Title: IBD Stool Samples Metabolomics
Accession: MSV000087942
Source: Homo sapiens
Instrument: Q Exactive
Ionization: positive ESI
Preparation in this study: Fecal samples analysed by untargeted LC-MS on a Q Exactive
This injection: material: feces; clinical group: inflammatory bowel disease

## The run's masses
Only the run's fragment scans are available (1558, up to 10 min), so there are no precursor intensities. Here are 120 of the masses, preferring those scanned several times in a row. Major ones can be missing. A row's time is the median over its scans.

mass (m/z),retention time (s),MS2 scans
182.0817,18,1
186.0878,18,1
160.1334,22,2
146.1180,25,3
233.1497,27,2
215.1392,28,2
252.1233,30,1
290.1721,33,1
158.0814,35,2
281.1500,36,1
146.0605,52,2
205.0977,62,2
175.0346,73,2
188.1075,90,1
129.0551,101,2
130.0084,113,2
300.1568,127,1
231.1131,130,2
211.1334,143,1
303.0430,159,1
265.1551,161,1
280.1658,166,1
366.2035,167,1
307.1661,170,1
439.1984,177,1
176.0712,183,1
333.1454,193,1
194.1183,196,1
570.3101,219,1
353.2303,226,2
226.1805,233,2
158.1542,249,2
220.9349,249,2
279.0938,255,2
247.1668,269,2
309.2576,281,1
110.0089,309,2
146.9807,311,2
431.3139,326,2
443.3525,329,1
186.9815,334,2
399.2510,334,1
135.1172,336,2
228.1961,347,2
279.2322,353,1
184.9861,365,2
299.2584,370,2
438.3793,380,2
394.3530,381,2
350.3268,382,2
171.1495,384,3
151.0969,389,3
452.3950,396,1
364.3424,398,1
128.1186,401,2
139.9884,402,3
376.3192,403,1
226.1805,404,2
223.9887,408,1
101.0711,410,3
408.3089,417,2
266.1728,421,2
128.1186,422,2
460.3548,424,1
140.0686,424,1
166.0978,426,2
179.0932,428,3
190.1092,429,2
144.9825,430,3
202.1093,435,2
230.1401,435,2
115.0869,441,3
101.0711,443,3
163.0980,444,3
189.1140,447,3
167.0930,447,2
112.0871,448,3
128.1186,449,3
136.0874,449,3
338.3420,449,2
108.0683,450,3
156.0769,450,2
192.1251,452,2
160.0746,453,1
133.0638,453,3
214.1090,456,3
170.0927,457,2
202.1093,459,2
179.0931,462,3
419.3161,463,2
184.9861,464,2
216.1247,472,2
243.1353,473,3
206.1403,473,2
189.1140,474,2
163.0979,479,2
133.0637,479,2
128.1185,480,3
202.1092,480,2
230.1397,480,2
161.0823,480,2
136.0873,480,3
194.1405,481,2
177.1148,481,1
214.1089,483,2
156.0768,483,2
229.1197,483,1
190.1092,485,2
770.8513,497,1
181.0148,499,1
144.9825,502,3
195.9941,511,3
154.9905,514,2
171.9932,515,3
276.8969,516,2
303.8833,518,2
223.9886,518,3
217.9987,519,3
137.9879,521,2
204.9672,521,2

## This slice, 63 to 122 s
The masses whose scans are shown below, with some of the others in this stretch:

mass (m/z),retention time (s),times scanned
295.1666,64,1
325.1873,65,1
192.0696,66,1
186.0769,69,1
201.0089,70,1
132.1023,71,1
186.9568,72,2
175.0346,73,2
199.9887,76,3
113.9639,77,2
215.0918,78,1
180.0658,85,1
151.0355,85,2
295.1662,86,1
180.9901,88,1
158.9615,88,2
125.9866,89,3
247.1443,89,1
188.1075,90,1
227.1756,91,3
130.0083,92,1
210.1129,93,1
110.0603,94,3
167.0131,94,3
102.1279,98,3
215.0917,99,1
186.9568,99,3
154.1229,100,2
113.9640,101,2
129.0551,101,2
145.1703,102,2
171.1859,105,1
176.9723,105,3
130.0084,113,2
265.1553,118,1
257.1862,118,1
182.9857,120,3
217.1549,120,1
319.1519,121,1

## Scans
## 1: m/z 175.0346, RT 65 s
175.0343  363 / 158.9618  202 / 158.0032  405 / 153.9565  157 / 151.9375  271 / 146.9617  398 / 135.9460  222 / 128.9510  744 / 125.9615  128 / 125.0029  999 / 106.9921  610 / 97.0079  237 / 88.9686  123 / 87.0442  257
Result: No confident formula. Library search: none.

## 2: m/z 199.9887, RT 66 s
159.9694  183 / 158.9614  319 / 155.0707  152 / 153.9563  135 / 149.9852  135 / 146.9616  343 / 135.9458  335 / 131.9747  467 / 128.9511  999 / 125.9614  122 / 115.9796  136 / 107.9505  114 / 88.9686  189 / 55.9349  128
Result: Likely inorganic or metal-containing ion. Confidence 0.80.

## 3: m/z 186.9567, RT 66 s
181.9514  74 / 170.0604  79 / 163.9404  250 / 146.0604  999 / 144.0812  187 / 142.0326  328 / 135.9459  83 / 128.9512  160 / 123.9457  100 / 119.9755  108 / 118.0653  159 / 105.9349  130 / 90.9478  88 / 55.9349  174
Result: Likely inorganic or metal-containing ion. Confidence 0.80.

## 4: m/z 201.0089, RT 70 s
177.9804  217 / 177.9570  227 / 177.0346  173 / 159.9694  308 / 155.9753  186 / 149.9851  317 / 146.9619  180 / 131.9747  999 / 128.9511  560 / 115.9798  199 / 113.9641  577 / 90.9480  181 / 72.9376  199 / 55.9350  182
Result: Likely inorganic or metal-containing ion. Confidence 0.80.

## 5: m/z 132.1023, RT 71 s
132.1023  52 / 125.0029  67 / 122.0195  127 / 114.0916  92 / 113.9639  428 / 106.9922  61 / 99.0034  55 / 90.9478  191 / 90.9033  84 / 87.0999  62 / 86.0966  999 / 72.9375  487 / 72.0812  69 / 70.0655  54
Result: Ion C6H14NO2+, likely [M+H]+ of C6H13NO2; structure open. Some main peaks are unassigned, so the spectrum may be mixed.

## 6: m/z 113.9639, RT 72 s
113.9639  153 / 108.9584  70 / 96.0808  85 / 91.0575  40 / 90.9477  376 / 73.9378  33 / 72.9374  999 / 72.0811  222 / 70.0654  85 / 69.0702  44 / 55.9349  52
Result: Reads as iron adduct ion (FeC2H4NO+). Confidence 0.97.

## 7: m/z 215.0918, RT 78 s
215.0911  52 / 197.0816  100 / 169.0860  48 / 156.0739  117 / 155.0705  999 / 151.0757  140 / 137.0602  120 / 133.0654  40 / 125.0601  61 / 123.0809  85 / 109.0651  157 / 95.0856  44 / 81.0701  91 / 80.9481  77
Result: Ion C10H15O5+, likely [M+H]+ of C10H14O5; structure open. Confidence 0.95.
Assigned peaks:
  215.0911 C10H15O5+ (precursor)
  197.0816 C10H13O4+ (loss of H2O)
  169.0860 C9H13O3+ (loss of CH2O2)
  155.0705 C8H11O3+ (loss of C2H4O2)
  151.0757 C9H11O2+ (loss of CH2O2 + H2O)
  137.0602 C8H9O2+ (loss of C2H6O3)
  125.0601 C7H9O2+ (loss of C3H6O3)
  123.0809 C8H11O+ (loss of C2H4O4)
  109.0651 C7H9O+
  95.0856 C7H11+
  81.0701 C6H9+

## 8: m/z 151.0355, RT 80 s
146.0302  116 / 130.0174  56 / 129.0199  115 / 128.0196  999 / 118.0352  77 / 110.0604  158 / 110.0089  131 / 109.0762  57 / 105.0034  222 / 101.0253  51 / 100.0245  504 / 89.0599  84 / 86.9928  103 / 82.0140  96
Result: Reads as magnesium adduct ion (MgC5H7N2O2+). Confidence 0.79.

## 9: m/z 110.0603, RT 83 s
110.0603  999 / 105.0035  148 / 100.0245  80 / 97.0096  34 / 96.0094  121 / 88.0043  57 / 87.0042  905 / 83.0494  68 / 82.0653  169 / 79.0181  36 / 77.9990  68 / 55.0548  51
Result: Best ion formula, uncertain: C6H8NO+. This scan alone may not settle the call. Some main peaks are unassigned, so the spectrum may be mixed.

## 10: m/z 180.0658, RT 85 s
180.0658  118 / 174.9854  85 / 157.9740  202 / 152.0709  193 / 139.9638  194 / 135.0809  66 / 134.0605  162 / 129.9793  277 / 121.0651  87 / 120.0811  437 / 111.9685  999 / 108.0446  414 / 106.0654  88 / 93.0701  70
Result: Ion formula C9H10NO3+; adduct and structure open. Some main peaks are unassigned, so the spectrum may be mixed.

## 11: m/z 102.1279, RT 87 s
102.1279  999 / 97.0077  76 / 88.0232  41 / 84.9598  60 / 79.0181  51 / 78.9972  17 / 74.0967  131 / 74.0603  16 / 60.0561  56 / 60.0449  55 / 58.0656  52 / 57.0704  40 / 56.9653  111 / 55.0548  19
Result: Tentatively Triethylamine, CCN(CC)CC (C6H15N, [M+H]+).

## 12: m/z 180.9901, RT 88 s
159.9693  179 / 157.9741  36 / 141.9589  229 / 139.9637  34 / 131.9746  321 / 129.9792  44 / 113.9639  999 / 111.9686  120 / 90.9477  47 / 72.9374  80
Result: Likely inorganic or metal-containing ion. Confidence 0.80.

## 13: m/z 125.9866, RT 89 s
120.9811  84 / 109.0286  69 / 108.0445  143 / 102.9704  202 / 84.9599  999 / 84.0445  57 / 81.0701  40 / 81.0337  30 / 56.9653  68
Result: Reads as calcium adduct ion (CaC3H4NO2+). Confidence 0.65.

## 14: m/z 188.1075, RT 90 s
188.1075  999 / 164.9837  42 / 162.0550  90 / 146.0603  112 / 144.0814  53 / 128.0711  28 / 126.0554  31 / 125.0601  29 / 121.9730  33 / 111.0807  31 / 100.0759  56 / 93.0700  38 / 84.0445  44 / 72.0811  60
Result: Ion C12H14NO+, likely [M+H]+ of C12H13NO; structure open. This scan alone may not settle the call. Confidence 0.75.
Assigned peaks:
  188.1075 C12H14NO+ (precursor)
  146.0603 C9H8NO+ (loss of C3H6)
  144.0814 C10H10N+ (loss of C2H4O)
  111.0807 C7H11O+ (loss of C5H3N)
  100.0759 C5H10NO+ (loss of C7H4)
  93.0700 C7H9+ (loss of C5H5NO)
  84.0445 C4H6NO+
  72.0811 C4H10N+

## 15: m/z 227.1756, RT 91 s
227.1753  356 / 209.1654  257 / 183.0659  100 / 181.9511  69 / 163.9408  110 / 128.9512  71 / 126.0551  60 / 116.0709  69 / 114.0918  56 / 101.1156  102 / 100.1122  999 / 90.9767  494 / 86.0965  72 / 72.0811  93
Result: Best ion formula, uncertain: C12H23N2O2+. Confidence 0.81.
Ranked candidates for C12H22N2O2 [M+H]+:
  1,8-diazacyclotetradecane-2,7-dione, O=C1CCCCC(=O)NCCCCCCN1 0.23
  not listed 0.77
Assigned peaks:
  227.1753 C12H23N2O2+ (precursor)
  209.1654 C12H21N2O+ (loss of H2O)
  126.0551 C6H8NO2+
  116.0709 C5H10NO2+
  114.0918 C6H12NO+
  100.1122 C6H14N+
  86.0965 C5H12N+
  72.0811 C4H10N+

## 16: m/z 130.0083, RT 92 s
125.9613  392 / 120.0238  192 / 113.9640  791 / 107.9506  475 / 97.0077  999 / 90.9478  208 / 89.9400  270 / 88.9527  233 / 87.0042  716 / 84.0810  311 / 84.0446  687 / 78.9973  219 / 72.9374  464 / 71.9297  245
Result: No confident formula. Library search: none.

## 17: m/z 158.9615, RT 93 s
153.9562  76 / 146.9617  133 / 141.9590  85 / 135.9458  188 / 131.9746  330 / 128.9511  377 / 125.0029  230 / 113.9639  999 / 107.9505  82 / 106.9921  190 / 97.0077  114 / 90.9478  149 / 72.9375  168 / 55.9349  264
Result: Likely salt cluster ion. Confidence 0.80.

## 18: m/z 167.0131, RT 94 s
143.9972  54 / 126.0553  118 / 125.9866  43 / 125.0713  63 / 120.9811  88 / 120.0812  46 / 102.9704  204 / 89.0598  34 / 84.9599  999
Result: Reads as calcium adduct ion (CaC5H7N2O2+). Confidence 0.65.

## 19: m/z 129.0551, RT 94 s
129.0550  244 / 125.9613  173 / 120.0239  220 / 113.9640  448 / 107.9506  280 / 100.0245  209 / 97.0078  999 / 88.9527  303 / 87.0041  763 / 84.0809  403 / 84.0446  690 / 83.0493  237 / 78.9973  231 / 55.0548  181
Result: Neutral losses: CH2O2 to 83.0493, C2H2O3 to 55.0548. Low-mass fragments fit 84.0446 C4H6NO+, 83.0493 C5H7O+, 55.0548 C4H7+. No confident formula. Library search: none.

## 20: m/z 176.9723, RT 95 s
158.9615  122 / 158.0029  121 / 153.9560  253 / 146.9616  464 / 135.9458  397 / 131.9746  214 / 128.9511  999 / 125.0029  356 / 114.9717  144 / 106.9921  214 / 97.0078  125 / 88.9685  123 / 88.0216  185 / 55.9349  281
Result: Likely inorganic or metal-containing ion. Confidence 0.80.

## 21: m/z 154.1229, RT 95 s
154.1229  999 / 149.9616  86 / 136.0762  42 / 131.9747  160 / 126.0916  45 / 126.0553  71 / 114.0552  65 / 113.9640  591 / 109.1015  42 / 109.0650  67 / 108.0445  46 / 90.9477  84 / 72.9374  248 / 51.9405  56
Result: Best ion formula, uncertain: C9H16NO+. This scan alone may not settle the call.

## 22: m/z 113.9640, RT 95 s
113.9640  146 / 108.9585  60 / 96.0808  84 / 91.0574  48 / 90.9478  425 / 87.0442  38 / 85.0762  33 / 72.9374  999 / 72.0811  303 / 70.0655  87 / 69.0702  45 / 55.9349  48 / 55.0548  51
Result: Reads as iron adduct ion (FeC2H4NO+). Confidence 0.97.

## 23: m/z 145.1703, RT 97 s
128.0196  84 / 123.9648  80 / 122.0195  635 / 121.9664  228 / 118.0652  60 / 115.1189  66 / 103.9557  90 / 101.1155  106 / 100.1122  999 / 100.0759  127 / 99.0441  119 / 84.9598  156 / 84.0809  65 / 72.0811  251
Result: Ion C8H21N2+, likely [M+H]+ of C8H20N2; structure open. Some main peaks are unassigned, so the spectrum may be mixed.

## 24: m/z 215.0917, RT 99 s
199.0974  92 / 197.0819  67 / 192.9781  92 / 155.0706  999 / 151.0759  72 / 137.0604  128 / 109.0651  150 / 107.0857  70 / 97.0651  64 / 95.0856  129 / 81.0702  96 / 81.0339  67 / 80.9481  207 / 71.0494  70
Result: Ion C10H15O5+, likely [M+H]+ of C10H14O5; structure open. Confidence 0.91.
Assigned peaks:
  197.0819 C10H13O4+ (loss of H2O)
  155.0706 C8H11O3+ (loss of C2H4O2)
  151.0759 C9H11O2+ (loss of CH2O2 + H2O)
  137.0604 C8H9O2+ (loss of C2H6O3)
  109.0651 C7H9O+
  107.0857 C8H11+
  97.0651 C6H9O+
  95.0856 C7H11+
  81.0702 C6H9+
  81.0339 C5H5O+
  71.0494 C4H7O+

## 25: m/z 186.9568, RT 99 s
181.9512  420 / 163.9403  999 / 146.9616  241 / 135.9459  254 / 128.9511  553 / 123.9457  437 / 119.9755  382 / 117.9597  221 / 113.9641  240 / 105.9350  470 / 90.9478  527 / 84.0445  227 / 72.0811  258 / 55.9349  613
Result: Likely inorganic or metal-containing ion. Confidence 0.80.

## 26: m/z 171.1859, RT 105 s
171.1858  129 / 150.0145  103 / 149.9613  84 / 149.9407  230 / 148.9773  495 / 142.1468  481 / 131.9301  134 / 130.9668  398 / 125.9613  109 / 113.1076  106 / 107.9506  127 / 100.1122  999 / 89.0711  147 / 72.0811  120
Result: Ion formula C10H23N2+; adduct and structure open. This scan alone may not settle the call.

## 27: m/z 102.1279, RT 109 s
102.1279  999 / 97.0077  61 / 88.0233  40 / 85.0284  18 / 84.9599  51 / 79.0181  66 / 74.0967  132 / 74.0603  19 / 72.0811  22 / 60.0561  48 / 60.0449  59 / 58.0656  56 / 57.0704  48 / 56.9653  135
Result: Best ion formula, uncertain: C6H16N+.

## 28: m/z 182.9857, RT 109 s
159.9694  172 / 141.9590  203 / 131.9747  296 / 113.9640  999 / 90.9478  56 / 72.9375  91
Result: Likely inorganic or metal-containing ion. Confidence 0.80.

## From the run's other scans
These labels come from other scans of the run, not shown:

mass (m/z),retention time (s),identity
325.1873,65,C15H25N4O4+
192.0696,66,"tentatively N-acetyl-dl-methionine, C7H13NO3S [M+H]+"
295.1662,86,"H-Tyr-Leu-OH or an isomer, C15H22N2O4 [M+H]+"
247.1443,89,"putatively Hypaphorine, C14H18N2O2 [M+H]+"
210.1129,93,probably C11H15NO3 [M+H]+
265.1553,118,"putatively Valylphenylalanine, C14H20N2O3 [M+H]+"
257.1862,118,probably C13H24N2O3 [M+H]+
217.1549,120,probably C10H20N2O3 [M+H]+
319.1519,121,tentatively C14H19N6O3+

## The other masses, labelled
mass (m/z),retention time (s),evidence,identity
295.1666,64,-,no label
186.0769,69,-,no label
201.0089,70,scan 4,probably an inorganic or metal-containing ion
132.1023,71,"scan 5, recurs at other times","probably C6H13NO2 [M+H]+ (the spectrum may be mixed) (perhaps background, or a peak's tail)"
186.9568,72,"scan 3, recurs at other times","probably an inorganic or metal-containing ion (perhaps background, or a peak's tail)"
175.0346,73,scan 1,no label
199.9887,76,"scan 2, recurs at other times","probably an inorganic or metal-containing ion (perhaps background, or a peak's tail)"
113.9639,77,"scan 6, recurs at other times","probably an iron adduct ion (perhaps background, or a peak's tail)"
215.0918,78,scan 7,probably C10H14O5 [M+H]+
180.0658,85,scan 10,probably C9H10NO3+ (the spectrum may be mixed)
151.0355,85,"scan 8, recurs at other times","probably a magnesium adduct ion (perhaps background, or a peak's tail)"
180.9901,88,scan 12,probably an inorganic or metal-containing ion
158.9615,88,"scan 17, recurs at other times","probably a salt cluster ion (perhaps background, or a peak's tail)"
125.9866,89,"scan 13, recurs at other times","probably a calcium adduct ion (perhaps background, or a peak's tail)"
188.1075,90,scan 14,probably C12H13NO [M+H]+
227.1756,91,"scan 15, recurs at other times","tentatively C12H23N2O2+ (perhaps background, or a peak's tail)"
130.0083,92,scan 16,no label
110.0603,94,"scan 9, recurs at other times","tentatively C6H8NO+ (the spectrum may be mixed) (perhaps background, or a peak's tail)"
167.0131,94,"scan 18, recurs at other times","probably a calcium adduct ion (perhaps background, or a peak's tail)"
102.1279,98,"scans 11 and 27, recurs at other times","tentatively Triethylamine, C6H15N [M+H]+, usually a lab contaminant (perhaps background, or a peak's tail)"
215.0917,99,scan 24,probably C10H14O5 [M+H]+
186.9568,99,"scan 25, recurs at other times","probably an inorganic or metal-containing ion (perhaps background, or a peak's tail)"
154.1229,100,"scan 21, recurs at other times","tentatively C9H16NO+ (perhaps background, or a peak's tail)"
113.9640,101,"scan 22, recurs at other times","probably an iron adduct ion (perhaps background, or a peak's tail)"
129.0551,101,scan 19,no label
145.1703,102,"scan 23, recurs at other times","probably C8H20N2 [M+H]+ (the spectrum may be mixed) (perhaps background, or a peak's tail)"
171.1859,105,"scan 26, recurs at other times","probably C10H23N2+ (perhaps background, or a peak's tail)"
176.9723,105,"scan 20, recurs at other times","probably an inorganic or metal-containing ion (perhaps background, or a peak's tail)"
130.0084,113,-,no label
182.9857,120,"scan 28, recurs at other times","probably an inorganic or metal-containing ion (perhaps background, or a peak's tail)"